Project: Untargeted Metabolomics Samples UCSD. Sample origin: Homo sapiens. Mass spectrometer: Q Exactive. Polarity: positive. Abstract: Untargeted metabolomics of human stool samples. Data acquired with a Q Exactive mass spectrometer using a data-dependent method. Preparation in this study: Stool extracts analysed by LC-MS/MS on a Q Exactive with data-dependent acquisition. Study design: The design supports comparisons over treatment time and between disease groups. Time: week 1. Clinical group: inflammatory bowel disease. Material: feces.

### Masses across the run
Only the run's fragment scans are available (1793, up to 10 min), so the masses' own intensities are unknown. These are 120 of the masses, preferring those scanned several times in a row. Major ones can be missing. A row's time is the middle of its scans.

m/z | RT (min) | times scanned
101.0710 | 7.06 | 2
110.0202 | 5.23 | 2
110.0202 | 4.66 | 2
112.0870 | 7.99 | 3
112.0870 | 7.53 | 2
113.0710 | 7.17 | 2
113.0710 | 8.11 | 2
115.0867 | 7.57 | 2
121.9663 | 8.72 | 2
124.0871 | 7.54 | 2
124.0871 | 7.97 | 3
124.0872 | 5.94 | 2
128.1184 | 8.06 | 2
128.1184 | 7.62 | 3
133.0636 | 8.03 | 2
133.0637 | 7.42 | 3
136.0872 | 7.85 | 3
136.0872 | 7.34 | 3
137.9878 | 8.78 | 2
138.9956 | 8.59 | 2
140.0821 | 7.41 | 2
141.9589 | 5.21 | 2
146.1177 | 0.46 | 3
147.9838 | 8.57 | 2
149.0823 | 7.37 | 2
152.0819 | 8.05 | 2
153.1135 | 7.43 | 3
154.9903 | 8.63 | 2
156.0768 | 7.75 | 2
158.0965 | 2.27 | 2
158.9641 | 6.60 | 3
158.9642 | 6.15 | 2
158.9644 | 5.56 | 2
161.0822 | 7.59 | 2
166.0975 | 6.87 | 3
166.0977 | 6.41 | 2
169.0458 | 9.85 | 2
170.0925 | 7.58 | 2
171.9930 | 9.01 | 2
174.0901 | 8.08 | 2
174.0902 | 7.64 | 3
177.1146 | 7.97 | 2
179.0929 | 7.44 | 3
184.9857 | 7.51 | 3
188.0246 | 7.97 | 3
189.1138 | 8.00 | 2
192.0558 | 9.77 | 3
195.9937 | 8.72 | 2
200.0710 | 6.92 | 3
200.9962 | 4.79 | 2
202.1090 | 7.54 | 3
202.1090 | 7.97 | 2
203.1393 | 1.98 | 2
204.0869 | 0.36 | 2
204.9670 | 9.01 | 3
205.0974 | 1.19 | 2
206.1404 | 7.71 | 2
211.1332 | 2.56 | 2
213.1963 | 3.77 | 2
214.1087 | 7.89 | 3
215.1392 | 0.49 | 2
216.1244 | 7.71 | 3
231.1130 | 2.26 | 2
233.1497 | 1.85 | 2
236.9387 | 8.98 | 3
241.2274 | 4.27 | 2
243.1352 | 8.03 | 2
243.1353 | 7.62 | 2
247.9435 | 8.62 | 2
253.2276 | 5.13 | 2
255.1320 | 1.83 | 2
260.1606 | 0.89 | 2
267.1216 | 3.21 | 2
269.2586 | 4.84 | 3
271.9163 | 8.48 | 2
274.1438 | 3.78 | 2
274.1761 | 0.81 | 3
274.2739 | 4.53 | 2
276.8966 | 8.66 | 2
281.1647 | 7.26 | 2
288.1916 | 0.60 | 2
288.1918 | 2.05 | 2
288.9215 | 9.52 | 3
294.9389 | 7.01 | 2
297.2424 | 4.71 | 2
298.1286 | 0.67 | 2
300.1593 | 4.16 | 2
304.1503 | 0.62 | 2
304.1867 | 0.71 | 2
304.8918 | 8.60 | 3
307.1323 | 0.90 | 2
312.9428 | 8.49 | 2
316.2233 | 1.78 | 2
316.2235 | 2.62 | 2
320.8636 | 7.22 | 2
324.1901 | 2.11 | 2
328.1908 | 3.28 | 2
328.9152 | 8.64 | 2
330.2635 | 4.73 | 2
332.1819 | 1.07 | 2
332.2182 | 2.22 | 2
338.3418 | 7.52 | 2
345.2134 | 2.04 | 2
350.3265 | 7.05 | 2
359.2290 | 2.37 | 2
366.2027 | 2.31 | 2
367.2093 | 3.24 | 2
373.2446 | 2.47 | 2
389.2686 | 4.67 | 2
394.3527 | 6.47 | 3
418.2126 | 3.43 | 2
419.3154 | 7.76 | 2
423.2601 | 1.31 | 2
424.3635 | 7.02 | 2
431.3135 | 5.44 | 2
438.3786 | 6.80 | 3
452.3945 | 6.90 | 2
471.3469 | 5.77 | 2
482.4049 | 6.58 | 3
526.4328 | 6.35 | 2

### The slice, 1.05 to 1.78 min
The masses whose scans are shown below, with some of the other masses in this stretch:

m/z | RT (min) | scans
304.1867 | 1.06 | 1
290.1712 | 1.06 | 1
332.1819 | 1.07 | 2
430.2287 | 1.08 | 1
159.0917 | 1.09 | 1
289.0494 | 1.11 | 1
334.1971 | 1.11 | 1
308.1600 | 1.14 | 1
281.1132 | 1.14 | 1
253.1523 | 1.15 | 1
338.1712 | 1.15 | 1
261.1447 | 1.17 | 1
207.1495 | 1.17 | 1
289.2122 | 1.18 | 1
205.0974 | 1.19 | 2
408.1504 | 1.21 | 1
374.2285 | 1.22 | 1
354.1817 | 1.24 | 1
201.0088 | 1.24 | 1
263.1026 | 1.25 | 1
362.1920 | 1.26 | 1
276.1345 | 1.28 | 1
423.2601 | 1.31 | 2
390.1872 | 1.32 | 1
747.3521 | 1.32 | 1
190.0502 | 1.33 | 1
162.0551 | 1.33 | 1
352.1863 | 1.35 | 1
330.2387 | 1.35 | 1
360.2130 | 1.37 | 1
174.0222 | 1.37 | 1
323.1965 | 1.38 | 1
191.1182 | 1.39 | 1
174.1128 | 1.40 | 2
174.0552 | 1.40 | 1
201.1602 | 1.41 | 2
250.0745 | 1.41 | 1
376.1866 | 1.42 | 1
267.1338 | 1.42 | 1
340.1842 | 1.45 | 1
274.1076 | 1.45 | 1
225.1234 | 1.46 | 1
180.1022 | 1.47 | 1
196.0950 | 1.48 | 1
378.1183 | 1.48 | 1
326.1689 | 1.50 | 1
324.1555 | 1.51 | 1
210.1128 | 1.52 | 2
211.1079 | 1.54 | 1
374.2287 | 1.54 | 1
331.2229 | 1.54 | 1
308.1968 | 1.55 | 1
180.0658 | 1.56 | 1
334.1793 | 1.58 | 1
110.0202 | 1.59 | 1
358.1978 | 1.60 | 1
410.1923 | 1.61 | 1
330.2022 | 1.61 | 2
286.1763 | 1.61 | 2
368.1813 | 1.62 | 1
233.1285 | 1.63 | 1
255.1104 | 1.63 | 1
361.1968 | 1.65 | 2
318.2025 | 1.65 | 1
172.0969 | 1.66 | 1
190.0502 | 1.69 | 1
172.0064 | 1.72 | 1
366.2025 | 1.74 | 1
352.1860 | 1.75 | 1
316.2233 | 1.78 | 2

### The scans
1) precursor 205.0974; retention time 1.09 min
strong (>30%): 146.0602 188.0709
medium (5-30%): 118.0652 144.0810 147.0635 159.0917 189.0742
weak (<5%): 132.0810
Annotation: [M+H]+, C11H12N2O2, NC(Cc1c[nH]c2ccccc12)C(=O)O, Tryptophan [level 2] Ambiguous: O=C(O)CNCc1c[nH]c2ccccc12 fits too.
Peak assignments:
  118.0652 = C8H8N+ (loss of C3H5NO2)
  132.0810 = C9H10N+ (loss of C2H3NO2)
  144.0810 = C10H10N+ (loss of CH3NO2)
  146.0602 = C9H8NO+ (loss of C2H5NO)
  159.0917 = C10H11N2+ (loss of CH2O2)
  188.0709 = C11H10NO2+ (loss of NH3)

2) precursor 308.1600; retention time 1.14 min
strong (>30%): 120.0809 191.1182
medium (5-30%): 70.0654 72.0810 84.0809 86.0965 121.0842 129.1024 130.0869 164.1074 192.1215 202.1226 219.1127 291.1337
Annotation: Composition C15H22N3O4+; not identified further. Estimated probability 1.00. Class: Polypeptides.
Peak assignments:
  70.0654 = C4H8N+
  72.0810 = C4H10N+
  84.0809 = C5H10N+
  86.0965 = C5H12N+
  120.0809 = C8H10N+ (loss of C7H12N2O4)
  129.1024 = C6H13N2O+ (loss of C9H9NO3)
  130.0869 = C6H12NO2+ (loss of C9H10N2O2)
  164.1074 = C10H14NO+ (loss of C5H8N2O3)
  191.1182 = C11H15N2O+ (loss of C4H7NO3)
  202.1226 = C13H16NO+ (loss of C2H6N2O3)
  219.1127 = C12H15N2O2+ (loss of C3H7NO2)
  291.1337 = C15H19N2O4+ (loss of NH3)

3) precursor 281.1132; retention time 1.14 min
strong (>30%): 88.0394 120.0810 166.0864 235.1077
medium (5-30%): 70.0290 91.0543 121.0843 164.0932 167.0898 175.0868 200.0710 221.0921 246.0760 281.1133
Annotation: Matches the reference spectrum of Asp-Phe. Formula C13H16N2O5, ion [M+H]+, structure NC(CC(=O)O)C(O)=NC(Cc1ccccc1)C(=O)O. Regioisomers cannot be ruled out by MS2.
Peak assignments:
  70.0290 = C3H4NO+
  88.0394 = C3H6NO2+ (loss of C10H11NO3)
  91.0543 = C7H7+ benzyl/tropylium
  120.0810 = C8H10N+ phenylalanine immonium
  166.0864 = C9H12NO2+ (loss of C4H5NO3)
  175.0868 = C10H11N2O+ (loss of C3H6O4)
  200.0710 = C12H10NO2+
  221.0921 = C11H13N2O3+ (*C(N)C(O)=NC(Cc1ccccc1)C(=O)O)
  235.1077 = C12H15N2O3+ (loss of CH2O2)
  246.0760 = C13H12NO4+ (loss of H2O + NH3)
  281.1133 = C13H17N2O5+ precursor

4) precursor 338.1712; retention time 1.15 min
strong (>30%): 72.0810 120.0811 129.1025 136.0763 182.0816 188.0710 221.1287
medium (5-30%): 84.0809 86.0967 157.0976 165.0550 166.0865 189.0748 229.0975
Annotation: C16H24N3O5+; most likely C16H23N3O5 as [M+H]+. No structure assigned. Estimated probability 0.94.
Candidates for C16H23N3O5 [M+H]+, with the chance of each:
  Gly-Val-Tyr, CC(C)C(NC(=O)CN)C(=O)NC(Cc1ccc(O)cc1)C(=O)O: 19%
  Val-Gly-Tyr, CC(C)C(N)C(=O)NCC(=O)NC(Cc1ccc(O)cc1)C(=O)O: 4%
  other: 77%
Peak assignments:
  72.0810 = C4H10N+
  84.0809 = C5H10N+
  86.0967 = C5H12N+
  120.0811 = C8H10N+
  129.1025 = C6H13N2O+
  136.0763 = C8H10NO+
  157.0976 = C7H13N2O2+ (loss of C9H11NO3)
  165.0550 = C9H9O3+ (loss of C7H15N3O2)
  166.0865 = C9H12NO2+ (loss of C7H12N2O3)
  182.0816 = C9H12NO3+ (loss of C7H12N2O2)
  188.0710 = C11H10NO2+ (loss of C5H14N2O3)
  221.1287 = C12H17N2O2+ (loss of C4H7NO3)
  229.0975 = C13H13N2O2+

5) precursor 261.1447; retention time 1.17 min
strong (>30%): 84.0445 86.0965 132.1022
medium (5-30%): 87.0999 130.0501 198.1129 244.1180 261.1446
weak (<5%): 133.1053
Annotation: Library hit: gamma-Glutamylleucine; C11H20N2O5; [M+H]+; CC(C)CC(NC(=O)CCC(N)C(=O)O)C(=O)O. Regioisomers cannot be ruled out by MS2.
Peak assignments:
  84.0445 = C4H6NO+ (loss of C7H15NO4)
  86.0965 = C5H12N+ (loss of C6H9NO5)
  130.0501 = C5H8NO3+ (loss of C6H13NO2)
  132.1022 = C6H14NO2+ (loss of C5H7NO3)
  198.1129 = C10H16NO3+ (loss of CH5NO2)
  244.1180 = C11H18NO5+ (loss of NH3)
  261.1446 = C11H21N2O5+ precursor

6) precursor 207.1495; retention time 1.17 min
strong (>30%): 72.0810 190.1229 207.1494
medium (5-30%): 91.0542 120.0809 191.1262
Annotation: C12H19N2O+; most likely C12H18N2O as [M+H]+. No structure assigned. Estimated probability 0.99. Class: Benzene and substituted derivatives.
Candidates for C12H18N2O [M+H]+, with the chance of each:
  N-(4-aminobutyl)-2-phenylacetamide, NCCCCNC(=O)Cc1ccccc1 (in silico): 22%
  other: 78%
Peak assignments:
  72.0810 = C4H10N+ (loss of C8H9NO)
  91.0542 = C7H7+ (loss of C5H12N2O)
  120.0809 = C8H10N+ (loss of C4H9NO)
  190.1229 = C12H16NO+ (loss of NH3)
  207.1494 = C12H19N2O+ precursor

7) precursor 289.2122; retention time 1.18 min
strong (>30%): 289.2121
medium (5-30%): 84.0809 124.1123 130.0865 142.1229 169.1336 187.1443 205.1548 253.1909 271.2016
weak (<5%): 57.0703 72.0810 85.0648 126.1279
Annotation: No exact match. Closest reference: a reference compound, CC(=O)NC(CCCCNC(C)CO)C(=O)O ([M+H]+ 247.1652), shifted by +42.0470 (+C3H6). (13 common, 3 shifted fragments) Formula C14H28N2O4, [M+H]+. The scaffold is a hypothesis.
Peak assignments:
  84.0809 = C5H10N+
  124.1123 = C8H14N+ (loss of C6H15NO4)
  126.1279 = C8H16N+ (loss of C6H13NO4)
  130.0865 = C6H12NO2+ (loss of C8H17NO2)
  142.1229 = C8H16NO+ (loss of C6H13NO3)
  169.1336 = C9H17N2O+ (loss of C5H12O3)
  187.1443 = C9H19N2O2+ (loss of C5H10O2)
  205.1548 = C9H21N2O3+ (loss of C5H8O)
  253.1909 = C14H25N2O2+ (loss of 2 H2O)
  271.2016 = C14H27N2O3+ (loss of H2O)
  289.2121 = C14H29N2O4+ precursor

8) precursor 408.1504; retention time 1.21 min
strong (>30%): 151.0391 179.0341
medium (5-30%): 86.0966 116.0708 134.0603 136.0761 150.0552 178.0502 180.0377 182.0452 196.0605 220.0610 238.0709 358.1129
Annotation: C16H26NO11+; most likely C16H25NO11 as [M+H]+. No structure assigned. Estimated probability 0.93.
Candidates for C16H25NO11 [M+H]+, with the chance of each:
  COC1(C(=O)O)CC(O)C(NC(C)=O)C(C(OC(C)=O)C(O)COC(C)=O)O1 (in silico): 6%
  COC1(C(=O)O)CC(OC(C)=O)C(NC(C)=O)C(C(O)C(O)COC(C)=O)O1: 3%
  COC(COC(C)=O)C(OC(C)=O)C1OC(O)(C(=O)O)CC(O)C1NC(C)=O (in silico): 3%
  other: 88%
Peak assignments:
  86.0966 = C5H12N+
  116.0708 = C5H10NO2+
  134.0603 = C8H8NO+
  136.0761 = C8H10NO+
  150.0552 = C8H8NO2+
  151.0391 = C8H7O3+
  178.0502 = C9H8NO3+
  179.0341 = C9H7O4+
  182.0452 = C8H8NO4+
  196.0605 = C9H10NO4+
  220.0610 = C11H10NO4+
  358.1129 = C15H20NO9+

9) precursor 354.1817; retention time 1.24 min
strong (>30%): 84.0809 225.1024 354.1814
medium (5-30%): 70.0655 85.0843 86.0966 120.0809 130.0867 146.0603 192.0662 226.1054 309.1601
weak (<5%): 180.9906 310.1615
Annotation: Neutral losses: CH3NO to 309.1601. Ranked ion formulas (unconfirmed): C20H24N3O3+ 0.61. The first would be C20H23N3O3 as [M+H]+. If C20H24N3O3+: fragments: 309.1601 C19H21N2O2+, 225.1024 C14H13N2O+, 192.0662 C10H10NO3+, 146.0603 C9H8NO+, 130.0867 C6H12NO2+, 120.0809 C8H10N+, 86.0966 C5H12N+, 84.0809 C5H10N+, 70.0655 C4H8N+. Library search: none.

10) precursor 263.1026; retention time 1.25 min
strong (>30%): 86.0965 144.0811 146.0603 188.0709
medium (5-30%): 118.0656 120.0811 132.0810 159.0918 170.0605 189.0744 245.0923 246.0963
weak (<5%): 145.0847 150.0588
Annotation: C13H15N2O4+; most likely C13H14N2O4 as [M+H]+. No structure assigned. Estimated probability 0.96. Class: Indoles and derivatives.
Peak assignments:
  118.0656 = C8H8N+ (loss of C5H7NO4)
  120.0811 = C8H10N+ (loss of C5H5NO4)
  132.0810 = C9H10N+ (loss of C4H5NO4)
  144.0811 = C10H10N+ (loss of C3H5NO4)
  146.0603 = C9H8NO+ (loss of C4H7NO3)
  159.0918 = C10H11N2+ (loss of C3H4O4)
  170.0605 = C11H8NO+ (loss of C2H7NO3)
  188.0709 = C11H10NO2+ (loss of C2H5NO2)
  245.0923 = C13H13N2O3+ (loss of H2O)

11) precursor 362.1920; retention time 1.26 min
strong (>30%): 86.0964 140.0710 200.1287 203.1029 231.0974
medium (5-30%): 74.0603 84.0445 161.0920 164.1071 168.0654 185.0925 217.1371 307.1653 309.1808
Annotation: C15H28N3O7+; most likely C15H27N3O7 as [M+H]+. No structure assigned. Estimated probability 0.96.
Candidates for C15H27N3O7 [M+H]+, with the chance of each:
  Thr-Glu-Leu, CC(C)CC(NC(=O)C(CCC(=O)O)NC(=O)C(N)C(C)O)C(=O)O: 6%
  Thr-Glu-Ile, CCC(C)C(NC(=O)C(CCC(=O)O)NC(=O)C(N)C(C)O)C(=O)O: 5%
  other: 89%
Peak assignments:
  74.0603 = C3H8NO+
  84.0445 = C4H6NO+
  86.0964 = C5H12N+
  140.0710 = C7H10NO2+
  161.0920 = C6H13N2O3+
  164.1071 = C10H14NO+ (loss of C5H14N2O6)
  168.0654 = C8H10NO3+ (loss of C7H18N2O4)
  185.0925 = C8H13N2O3+ (loss of C7H15NO4)
  200.1287 = C10H18NO3+ (loss of C5H10N2O4)
  203.1029 = C8H15N2O4+ (loss of C7H13NO3)
  231.0974 = C9H15N2O5+ (loss of C6H13NO2)

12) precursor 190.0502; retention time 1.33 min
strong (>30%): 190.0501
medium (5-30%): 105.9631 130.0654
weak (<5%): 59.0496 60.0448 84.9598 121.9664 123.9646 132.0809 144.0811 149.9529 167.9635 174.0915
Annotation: Ion formula probably C10H8NO3+. Another ion of the same compound would help confirm this. Estimated probability 0.75.

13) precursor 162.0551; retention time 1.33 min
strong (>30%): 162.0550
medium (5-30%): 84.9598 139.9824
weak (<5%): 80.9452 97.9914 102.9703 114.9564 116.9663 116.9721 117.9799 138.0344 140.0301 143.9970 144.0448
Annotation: Likely metal adduct ion. Estimated probability 0.53.

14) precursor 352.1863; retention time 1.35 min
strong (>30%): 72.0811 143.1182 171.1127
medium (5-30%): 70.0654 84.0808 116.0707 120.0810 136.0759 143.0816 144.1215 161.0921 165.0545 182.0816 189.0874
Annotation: [M+H]+ of C17H25N3O5; a weak lead is Ala-Val-Tyr, CC(N)C(=O)NC(C(=O)NC(Cc1ccc(O)cc1)C(=O)O)C(C)C or something close to it. Estimated probability 0.51. Class: Polypeptides.
Peak assignments:
  70.0654 = C4H8N+
  72.0811 = C4H10N+
  84.0808 = C5H10N+
  116.0707 = C5H10NO2+
  120.0810 = C8H10N+
  136.0759 = C8H10NO+
  143.0816 = C6H11N2O2+
  143.1182 = C7H15N2O+
  161.0921 = C6H13N2O3+ (loss of C11H13NO2)
  165.0545 = C9H9O3+ (loss of C8H17N3O2)
  171.1127 = C8H15N2O2+ (loss of C9H11NO3)
  182.0816 = C9H12NO3+ (loss of C8H14N2O2)
  189.0874 = C7H13N2O4+ (loss of C10H13NO)

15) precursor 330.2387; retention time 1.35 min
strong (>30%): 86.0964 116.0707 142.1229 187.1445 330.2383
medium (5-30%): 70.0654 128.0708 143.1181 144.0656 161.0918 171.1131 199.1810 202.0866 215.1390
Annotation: Composition C16H32N3O4+; not identified further. Estimated probability 0.95.
Peak assignments:
  70.0654 = C4H8N+
  86.0964 = C5H12N+
  116.0707 = C5H10NO2+
  128.0708 = C6H10NO2+
  142.1229 = C8H16NO+ (loss of C8H16N2O3)
  143.1181 = C7H15N2O+ (loss of C9H17NO3)
  144.0656 = C6H10NO3+ (loss of C10H22N2O)
  161.0918 = C6H13N2O3+ (loss of C10H19NO)
  171.1131 = C8H15N2O2+ (loss of C8H17NO2)
  187.1445 = C9H19N2O2+ (loss of C7H13NO2)
  199.1810 = C11H23N2O+ (loss of C5H9NO3)
  215.1390 = C10H19N2O3+ (loss of C6H13NO)
  330.2383 = C16H32N3O4+ precursor

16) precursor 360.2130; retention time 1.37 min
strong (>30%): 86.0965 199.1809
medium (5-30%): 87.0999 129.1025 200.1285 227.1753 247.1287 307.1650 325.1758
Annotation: C16H30N3O6+; most likely C16H29N3O6 as [M+H]+. No structure assigned. Estimated probability 0.97.
Candidates for C16H29N3O6 [M+H]+, with the chance of each:
  Ile-Ile-Asp, CCC(C)C(N)C(=O)NC(C(=O)NC(CC(=O)O)C(=O)O)C(C)CC: 11%
  Ile-Leu-Asp, CCC(C)C(N)C(=O)NC(CC(C)C)C(=O)NC(CC(=O)O)C(=O)O: 9%
  Leu-Ile-Asp, CCC(C)C(NC(=O)C(N)CC(C)C)C(=O)NC(CC(=O)O)C(=O)O: 8%
  Leu-Leu-Asp, CC(C)CC(N)C(=O)NC(CC(C)C)C(=O)NC(CC(=O)O)C(=O)O: 6%
  other: 66%
Peak assignments:
  86.0965 = C5H12N+
  129.1025 = C6H13N2O+
  199.1809 = C11H23N2O+ (loss of C5H7NO5)
  200.1285 = C10H18NO3+ (loss of C6H12N2O3)
  227.1753 = C12H23N2O2+ (loss of C4H7NO4)
  247.1287 = C10H19N2O5+ (loss of C6H11NO)
  307.1650 = C16H23N2O4+ (loss of 2 H2O + NH3)
  325.1758 = C16H25N2O5+ (loss of H2O + NH3)

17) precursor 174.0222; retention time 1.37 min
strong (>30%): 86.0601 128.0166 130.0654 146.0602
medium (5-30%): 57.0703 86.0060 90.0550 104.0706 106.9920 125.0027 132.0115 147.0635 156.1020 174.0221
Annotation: Probably not a sample metabolite as such: calcium adduct ion, CaC8H8NO+. Estimated probability 0.56.

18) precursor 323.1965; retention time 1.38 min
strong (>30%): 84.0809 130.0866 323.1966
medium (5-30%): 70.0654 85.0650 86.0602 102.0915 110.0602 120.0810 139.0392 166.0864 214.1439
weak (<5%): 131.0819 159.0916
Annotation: Ion formula probably C17H27N2O4+. Estimated probability 0.73.
Peak assignments:
  70.0654 = C4H8N+
  84.0809 = C5H10N+
  85.0650 = C5H9O+
  86.0602 = C4H8NO+
  102.0915 = C5H12NO+
  110.0602 = C6H8NO+
  120.0810 = C8H10N+
  130.0866 = C6H12NO2+ (loss of C11H15NO2)
  131.0819 = C5H11N2O2+ (loss of C12H16O2)
  139.0392 = C7H7O3+ (loss of C10H20N2O)
  159.0916 = C10H11N2+ (loss of C7H16O4)
  166.0864 = C9H12NO2+ (loss of C8H15NO2)
  214.1439 = C11H20NO3+ (loss of C6H7NO)
  323.1966 = C17H27N2O4+ precursor

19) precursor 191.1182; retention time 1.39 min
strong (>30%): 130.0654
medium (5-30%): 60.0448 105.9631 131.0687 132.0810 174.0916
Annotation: Likely Tryptophanol, NC(CO)Cc1c[nH]c2ccccc12 (C11H14N2O, [M+H]+). Estimated probability 0.73. Class: Indoles and derivatives.
Candidates for C11H14N2O [M+H]+, with the chance of each:
  Tryptophanol, NC(CO)Cc1c[nH]c2ccccc12: 73%
  other: 27%
Peak assignments:
  60.0448 = C2H6NO+ (loss of C9H9N)
  130.0654 = C9H8N+ indolylmethyl (quinolinium)
  132.0810 = C9H10N+ (*Cc1c[nH]c2ccccc12)
  174.0916 = C11H12NO+ (loss of NH3)

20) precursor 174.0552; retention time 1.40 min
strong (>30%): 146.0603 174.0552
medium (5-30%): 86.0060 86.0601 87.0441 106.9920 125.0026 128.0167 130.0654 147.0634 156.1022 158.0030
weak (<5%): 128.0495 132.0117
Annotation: C10H8NO2+; most likely C10H7NO2 as [M+H]+. No structure assigned. This scan alone may not settle the call. Estimated probability 0.72.
Candidates for C10H7NO2 [M+H]+, with the chance of each:
  2-quinolinecarboxylic acid, O=C(O)c1ccc2ccccc2n1: 19%
  other: 81%
Peak assignments:
  128.0495 = C9H6N+ (loss of CH2O2)
  130.0654 = C9H8N+ (loss of CO2)
  146.0603 = C9H8NO+ (loss of CO)
  174.0552 = C10H8NO2+ precursor

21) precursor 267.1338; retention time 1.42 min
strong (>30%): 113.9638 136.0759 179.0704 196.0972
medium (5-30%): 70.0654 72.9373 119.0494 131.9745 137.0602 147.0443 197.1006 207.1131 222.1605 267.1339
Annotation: C13H19N2O4+; most likely C13H18N2O4 as [M+H]+. No structure assigned. Estimated probability 0.95.
Candidates for C13H18N2O4 [M+H]+, with the chance of each:
  COC(=O)C(Cc1ccc(O)cc1)NC(=O)C(C)N: 46%
  other: 54%
Peak assignments:
  70.0654 = C4H8N+ (loss of C9H11NO4)
  119.0494 = C8H7O+ (loss of C5H12N2O3)
  136.0759 = C8H10NO+ (loss of C5H9NO3)
  137.0602 = C8H9O2+ (loss of C5H10N2O2)
  147.0443 = C9H7O2+ (loss of C4H12N2O2)
  179.0704 = C10H11O3+ (loss of C3H8N2O)
  196.0972 = C10H14NO3+ (loss of C3H5NO)
  207.1131 = C11H15N2O2+ (loss of C2H4O2)
  267.1339 = C13H19N2O4+ precursor

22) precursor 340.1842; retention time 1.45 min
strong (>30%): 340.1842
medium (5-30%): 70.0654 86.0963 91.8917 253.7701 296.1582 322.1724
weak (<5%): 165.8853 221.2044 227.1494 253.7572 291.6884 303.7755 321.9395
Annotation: Composition C14H27N3NaO5+; not identified further. Another ion of the same compound would help confirm this.

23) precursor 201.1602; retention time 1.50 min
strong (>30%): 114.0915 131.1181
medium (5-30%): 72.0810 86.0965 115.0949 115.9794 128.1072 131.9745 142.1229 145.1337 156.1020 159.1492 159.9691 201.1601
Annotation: C10H21N2O2+; most likely C10H20N2O2 as [M+H]+. No structure assigned. Estimated probability 0.98.
Peak assignments:
  72.0810 = C4H10N+ (loss of C6H11NO2)
  86.0965 = C5H12N+ (loss of C5H9NO2)
  114.0915 = C6H12NO+ (loss of C4H9NO)
  128.1072 = C7H14NO+ (loss of C3H7NO)
  131.1181 = C6H15N2O+ (loss of C4H6O)
  142.1229 = C8H16NO+ (loss of C2H5NO)
  145.1337 = C7H17N2O+ (loss of C3H4O)
  156.1020 = C8H14NO2+ (loss of C2H7N)
  159.1492 = C8H19N2O+ (loss of C2H2O)
  201.1601 = C10H21N2O2+ precursor

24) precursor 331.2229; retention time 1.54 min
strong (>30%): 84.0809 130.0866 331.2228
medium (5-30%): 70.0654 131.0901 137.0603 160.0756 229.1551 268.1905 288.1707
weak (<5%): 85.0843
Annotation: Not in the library, but it fragments like Lys-C8:0 (CCCCCCCC(=O)NC(CCCCN)C(=O)O) offset by +58.0055 = +C2H2O2. 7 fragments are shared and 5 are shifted. Ion C16H31N2O5+, neutral C16H30N2O5. The link is tentative.
Peak assignments:
  70.0654 = C4H8N+
  84.0809 = C5H10N+
  130.0866 = C6H12NO2+
  268.1905 = C15H26NO3+ (loss of CH5NO2)
  331.2228 = C16H31N2O5+ precursor

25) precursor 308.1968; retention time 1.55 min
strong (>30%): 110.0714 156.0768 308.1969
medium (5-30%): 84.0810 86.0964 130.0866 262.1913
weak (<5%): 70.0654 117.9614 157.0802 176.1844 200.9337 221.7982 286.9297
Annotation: C16H26N3O3+; most likely C16H25N3O3 as [M+H]+. No structure assigned. Estimated probability 0.99.
Peak assignments:
  70.0654 = C4H8N+
  84.0810 = C5H10N+
  86.0964 = C5H12N+
  110.0714 = C5H8N3+ (loss of C11H18O3)
  130.0866 = C6H12NO2+ (loss of C10H14N2O)
  156.0768 = C6H10N3O2+ (loss of C10H16O)
  262.1913 = C15H24N3O+ (loss of CH2O2)
  308.1969 = C16H26N3O3+ precursor

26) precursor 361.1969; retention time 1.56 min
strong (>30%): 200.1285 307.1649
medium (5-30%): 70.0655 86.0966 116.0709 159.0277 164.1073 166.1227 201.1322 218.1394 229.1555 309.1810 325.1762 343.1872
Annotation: C16H29N2O7+; most likely C16H28N2O7 as [M+H]+. No structure assigned. Estimated probability 0.76.
Peak assignments:
  70.0655 = C4H8N+
  86.0966 = C5H12N+
  116.0709 = C5H10NO2+
  164.1073 = C10H14NO+ (loss of C6H15NO6)
  166.1227 = C10H16NO+ (loss of C6H13NO6)
  200.1285 = C10H18NO3+ (loss of C6H11NO4)
  218.1394 = C10H20NO4+ (loss of C6H9NO3)
  229.1555 = C11H21N2O3+ (loss of C5H8O4)
  307.1649 = C16H23N2O4+ (loss of 3 H2O)
  325.1762 = C16H25N2O5+ (loss of 2 H2O)
  343.1872 = C16H27N2O6+ (loss of H2O)

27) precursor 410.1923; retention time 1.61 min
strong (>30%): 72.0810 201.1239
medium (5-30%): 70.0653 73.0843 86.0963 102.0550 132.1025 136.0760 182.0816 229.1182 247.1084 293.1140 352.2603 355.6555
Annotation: C19H28N3O7+; most likely C19H27N3O7 as [M+H]+. No structure assigned. Estimated probability 0.97. Class: Polypeptides.
Candidates for C19H27N3O7 [M+H]+, with the chance of each:
  Val-Glu-Tyr, CC(C)C(N)C(=O)NC(CCC(=O)O)C(=O)NC(Cc1ccc(O)cc1)C(=O)O: 44%
  Glu-Val-Tyr, CC(C)C(NC(=O)C(N)CCC(=O)O)C(=O)NC(Cc1ccc(O)cc1)C(=O)O: 5%
  other: 51%
Peak assignments:
  70.0653 = C4H8N+
  72.0810 = C4H10N+
  86.0963 = C5H12N+
  102.0550 = C4H8NO2+
  132.1025 = C6H14NO2+
  136.0760 = C8H10NO+
  182.0816 = C9H12NO3+
  201.1239 = C9H17N2O3+
  229.1182 = C10H17N2O4+ (loss of C9H11NO3)
  247.1084 = C13H15N2O3+ (loss of C6H13NO4)
  293.1140 = C14H17N2O5+ (loss of C5H11NO2)

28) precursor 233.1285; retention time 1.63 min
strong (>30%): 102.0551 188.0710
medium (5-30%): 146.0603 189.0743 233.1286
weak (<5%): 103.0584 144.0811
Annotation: Likely 2-(dimethylamino)-3-(1H-indol-3-yl)propanoic acid, CN(C)C(Cc1c[nH]c2ccccc12)C(=O)O (C13H16N2O2, [M+H]+). Estimated probability 0.71.
Candidates for C13H16N2O2 [M+H]+, with the chance of each:
  2-(dimethylamino)-3-(1H-indol-3-yl)propanoic acid, CN(C)C(Cc1c[nH]c2ccccc12)C(=O)O: 71%
  other: 29%
Peak assignments:
  102.0551 = C4H8NO2+ (*C(C(=O)O)N(C)C)
  144.0811 = C10H10N+ (loss of C3H7NO2)
  146.0603 = C9H8NO+ (loss of C4H9NO)
  188.0710 = C11H10NO2+ (loss of C2H7N)
  233.1286 = C13H17N2O2+ precursor

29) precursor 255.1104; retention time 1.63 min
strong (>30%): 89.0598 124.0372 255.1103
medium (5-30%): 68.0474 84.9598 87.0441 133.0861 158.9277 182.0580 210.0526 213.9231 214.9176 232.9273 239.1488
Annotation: Elutes with scan 28, and together they fit one molecule, C13H16N2O2, as [M+H]+ there and [M+Na]+ here. That would make the ion C13H16N2NaO2+.
Candidates for C13H16N2O2 [M+Na]+, with the chance of each:
  2-(dimethylamino)-3-(1H-indol-3-yl)propanoic acid, CN(C)C(Cc1c[nH]c2ccccc12)C(=O)O: 44%
  2-(ethylamino)-3-(1H-indol-3-yl)propanoic acid, CCNC(Cc1c[nH]c2ccccc12)C(=O)O: 7%
  other: 49%
Peak assignments:
  68.0474 = C2H7NNa+ (loss of C11H9NO2)
  87.0441 = C4H7O2+ (loss of C9H9N2Na)
  124.0372 = C4H7NNaO2+ (loss of C9H9N)
  182.0580 = C10H9NNaO+ (loss of C3H7NO)
  210.0526 = C11H9NNaO2+ (loss of C2H7N)
  255.1103 = C13H16N2NaO2+ precursor

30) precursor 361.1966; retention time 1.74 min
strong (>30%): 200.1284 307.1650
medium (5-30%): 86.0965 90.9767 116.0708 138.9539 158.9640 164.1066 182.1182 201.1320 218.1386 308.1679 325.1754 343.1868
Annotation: C16H29N2O7+; most likely C16H28N2O7 as [M+H]+. No structure assigned. Estimated probability 0.95.
Peak assignments:
  86.0965 = C5H12N+
  116.0708 = C5H10NO2+
  164.1066 = C10H14NO+ (loss of C6H15NO6)
  182.1182 = C10H16NO2+ (loss of C6H13NO5)
  200.1284 = C10H18NO3+ (loss of C6H11NO4)
  218.1386 = C10H20NO4+ (loss of C6H9NO3)
  307.1650 = C16H23N2O4+ (loss of 3 H2O)
  325.1754 = C16H25N2O5+ (loss of 2 H2O)
  343.1868 = C16H27N2O6+ (loss of H2O)

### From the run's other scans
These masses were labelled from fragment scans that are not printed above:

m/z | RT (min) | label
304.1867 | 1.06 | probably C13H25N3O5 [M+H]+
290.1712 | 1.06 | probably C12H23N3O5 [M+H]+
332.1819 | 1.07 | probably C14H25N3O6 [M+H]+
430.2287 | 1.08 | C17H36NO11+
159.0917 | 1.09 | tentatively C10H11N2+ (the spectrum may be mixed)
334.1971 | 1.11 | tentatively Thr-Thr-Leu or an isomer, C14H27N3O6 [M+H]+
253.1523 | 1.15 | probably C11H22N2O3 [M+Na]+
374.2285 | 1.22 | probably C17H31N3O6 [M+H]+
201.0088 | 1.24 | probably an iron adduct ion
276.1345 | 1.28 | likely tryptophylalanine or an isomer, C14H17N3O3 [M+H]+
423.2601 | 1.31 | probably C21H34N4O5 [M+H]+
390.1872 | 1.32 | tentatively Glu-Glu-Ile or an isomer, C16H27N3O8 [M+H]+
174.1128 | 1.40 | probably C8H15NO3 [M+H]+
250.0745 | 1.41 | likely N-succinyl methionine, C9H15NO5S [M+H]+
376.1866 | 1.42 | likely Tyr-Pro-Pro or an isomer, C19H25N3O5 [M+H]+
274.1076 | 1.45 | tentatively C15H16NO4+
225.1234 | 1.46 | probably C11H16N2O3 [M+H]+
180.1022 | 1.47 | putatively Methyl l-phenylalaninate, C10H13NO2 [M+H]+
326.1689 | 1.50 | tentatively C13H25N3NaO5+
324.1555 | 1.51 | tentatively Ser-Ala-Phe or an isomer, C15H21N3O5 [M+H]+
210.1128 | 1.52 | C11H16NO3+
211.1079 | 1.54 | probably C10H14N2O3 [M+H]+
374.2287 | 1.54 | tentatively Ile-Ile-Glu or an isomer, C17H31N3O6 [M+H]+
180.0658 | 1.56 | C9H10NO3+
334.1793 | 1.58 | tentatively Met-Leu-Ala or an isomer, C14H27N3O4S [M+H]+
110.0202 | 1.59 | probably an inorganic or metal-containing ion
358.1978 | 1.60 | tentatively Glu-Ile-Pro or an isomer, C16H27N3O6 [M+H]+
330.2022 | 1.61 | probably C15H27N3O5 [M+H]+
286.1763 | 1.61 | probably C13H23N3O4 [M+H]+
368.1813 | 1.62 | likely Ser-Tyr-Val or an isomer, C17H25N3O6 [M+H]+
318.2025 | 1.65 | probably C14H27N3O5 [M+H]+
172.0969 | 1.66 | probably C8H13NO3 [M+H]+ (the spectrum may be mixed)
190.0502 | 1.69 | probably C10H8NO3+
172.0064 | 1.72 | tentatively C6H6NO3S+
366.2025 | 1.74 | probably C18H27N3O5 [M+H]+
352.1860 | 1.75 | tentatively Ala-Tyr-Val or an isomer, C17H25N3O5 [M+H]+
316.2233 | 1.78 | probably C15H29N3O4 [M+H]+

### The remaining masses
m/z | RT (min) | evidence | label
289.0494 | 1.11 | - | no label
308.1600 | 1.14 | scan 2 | C15H22N3O4+
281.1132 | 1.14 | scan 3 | putatively Asp-Phe, C13H16N2O5 [M+H]+
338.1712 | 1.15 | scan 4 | probably C16H23N3O5 [M+H]+
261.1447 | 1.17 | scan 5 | putatively gamma-Glutamylleucine or an isomer, C11H20N2O5 [M+H]+
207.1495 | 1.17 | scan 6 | probably C12H18N2O [M+H]+
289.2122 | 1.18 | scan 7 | probably C14H28N2O4 [M+H]+
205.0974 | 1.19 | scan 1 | putatively Tryptophan or an isomer, C11H12N2O2 [M+H]+
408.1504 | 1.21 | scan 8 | probably C16H25NO11 [M+H]+
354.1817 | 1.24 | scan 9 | no label
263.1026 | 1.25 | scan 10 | probably C13H14N2O4 [M+H]+
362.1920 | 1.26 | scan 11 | probably C15H27N3O7 [M+H]+
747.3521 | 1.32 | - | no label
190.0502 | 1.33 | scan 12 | tentatively C10H8NO3+
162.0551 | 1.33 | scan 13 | probably a metal adduct ion
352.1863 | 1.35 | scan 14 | tentatively Ala-Val-Tyr or an isomer, C17H25N3O5 [M+H]+
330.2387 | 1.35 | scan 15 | C16H32N3O4+
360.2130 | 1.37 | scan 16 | probably C16H29N3O6 [M+H]+
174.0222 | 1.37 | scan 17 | probably a calcium adduct ion
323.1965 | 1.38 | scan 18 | tentatively C17H27N2O4+
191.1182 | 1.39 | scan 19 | likely Tryptophanol, C11H14N2O [M+H]+
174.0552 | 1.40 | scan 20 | probably C10H7NO2 [M+H]+
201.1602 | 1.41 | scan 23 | probably C10H20N2O2 [M+H]+
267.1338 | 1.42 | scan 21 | probably C13H18N2O4 [M+H]+
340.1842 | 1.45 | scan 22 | probably C14H27N3NaO5+
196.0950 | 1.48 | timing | probably [M+Na]+ of the molecule that gives 174.1128 (C8H15NO3)
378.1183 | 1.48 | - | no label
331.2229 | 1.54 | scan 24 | C16H31N2O5+
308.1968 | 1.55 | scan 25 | probably C16H25N3O3 [M+H]+
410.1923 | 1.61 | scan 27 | probably C19H27N3O7 [M+H]+
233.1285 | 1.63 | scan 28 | likely 2-(dimethylamino)-3-(1H-indol-3-yl)propanoic acid, C13H16N2O2 [M+H]+
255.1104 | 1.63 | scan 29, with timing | probably [M+Na]+ of the molecule that gives 233.1285 (C13H16N2O2)
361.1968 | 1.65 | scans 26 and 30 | probably C16H28N2O7 [M+H]+

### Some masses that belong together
- At 1.40 min, 2 masses probably come from one molecule, C8H15NO3: 174.1128 [M+H]+ and 196.0950 [M+Na]+.
- At 1.63 min, 2 masses probably come from one molecule, likely 2-(dimethylamino)-3-(1H-indol-3-yl)propanoic acid (C13H16N2O2): 233.1285 [M+H]+ and 255.1104 [M+Na]+.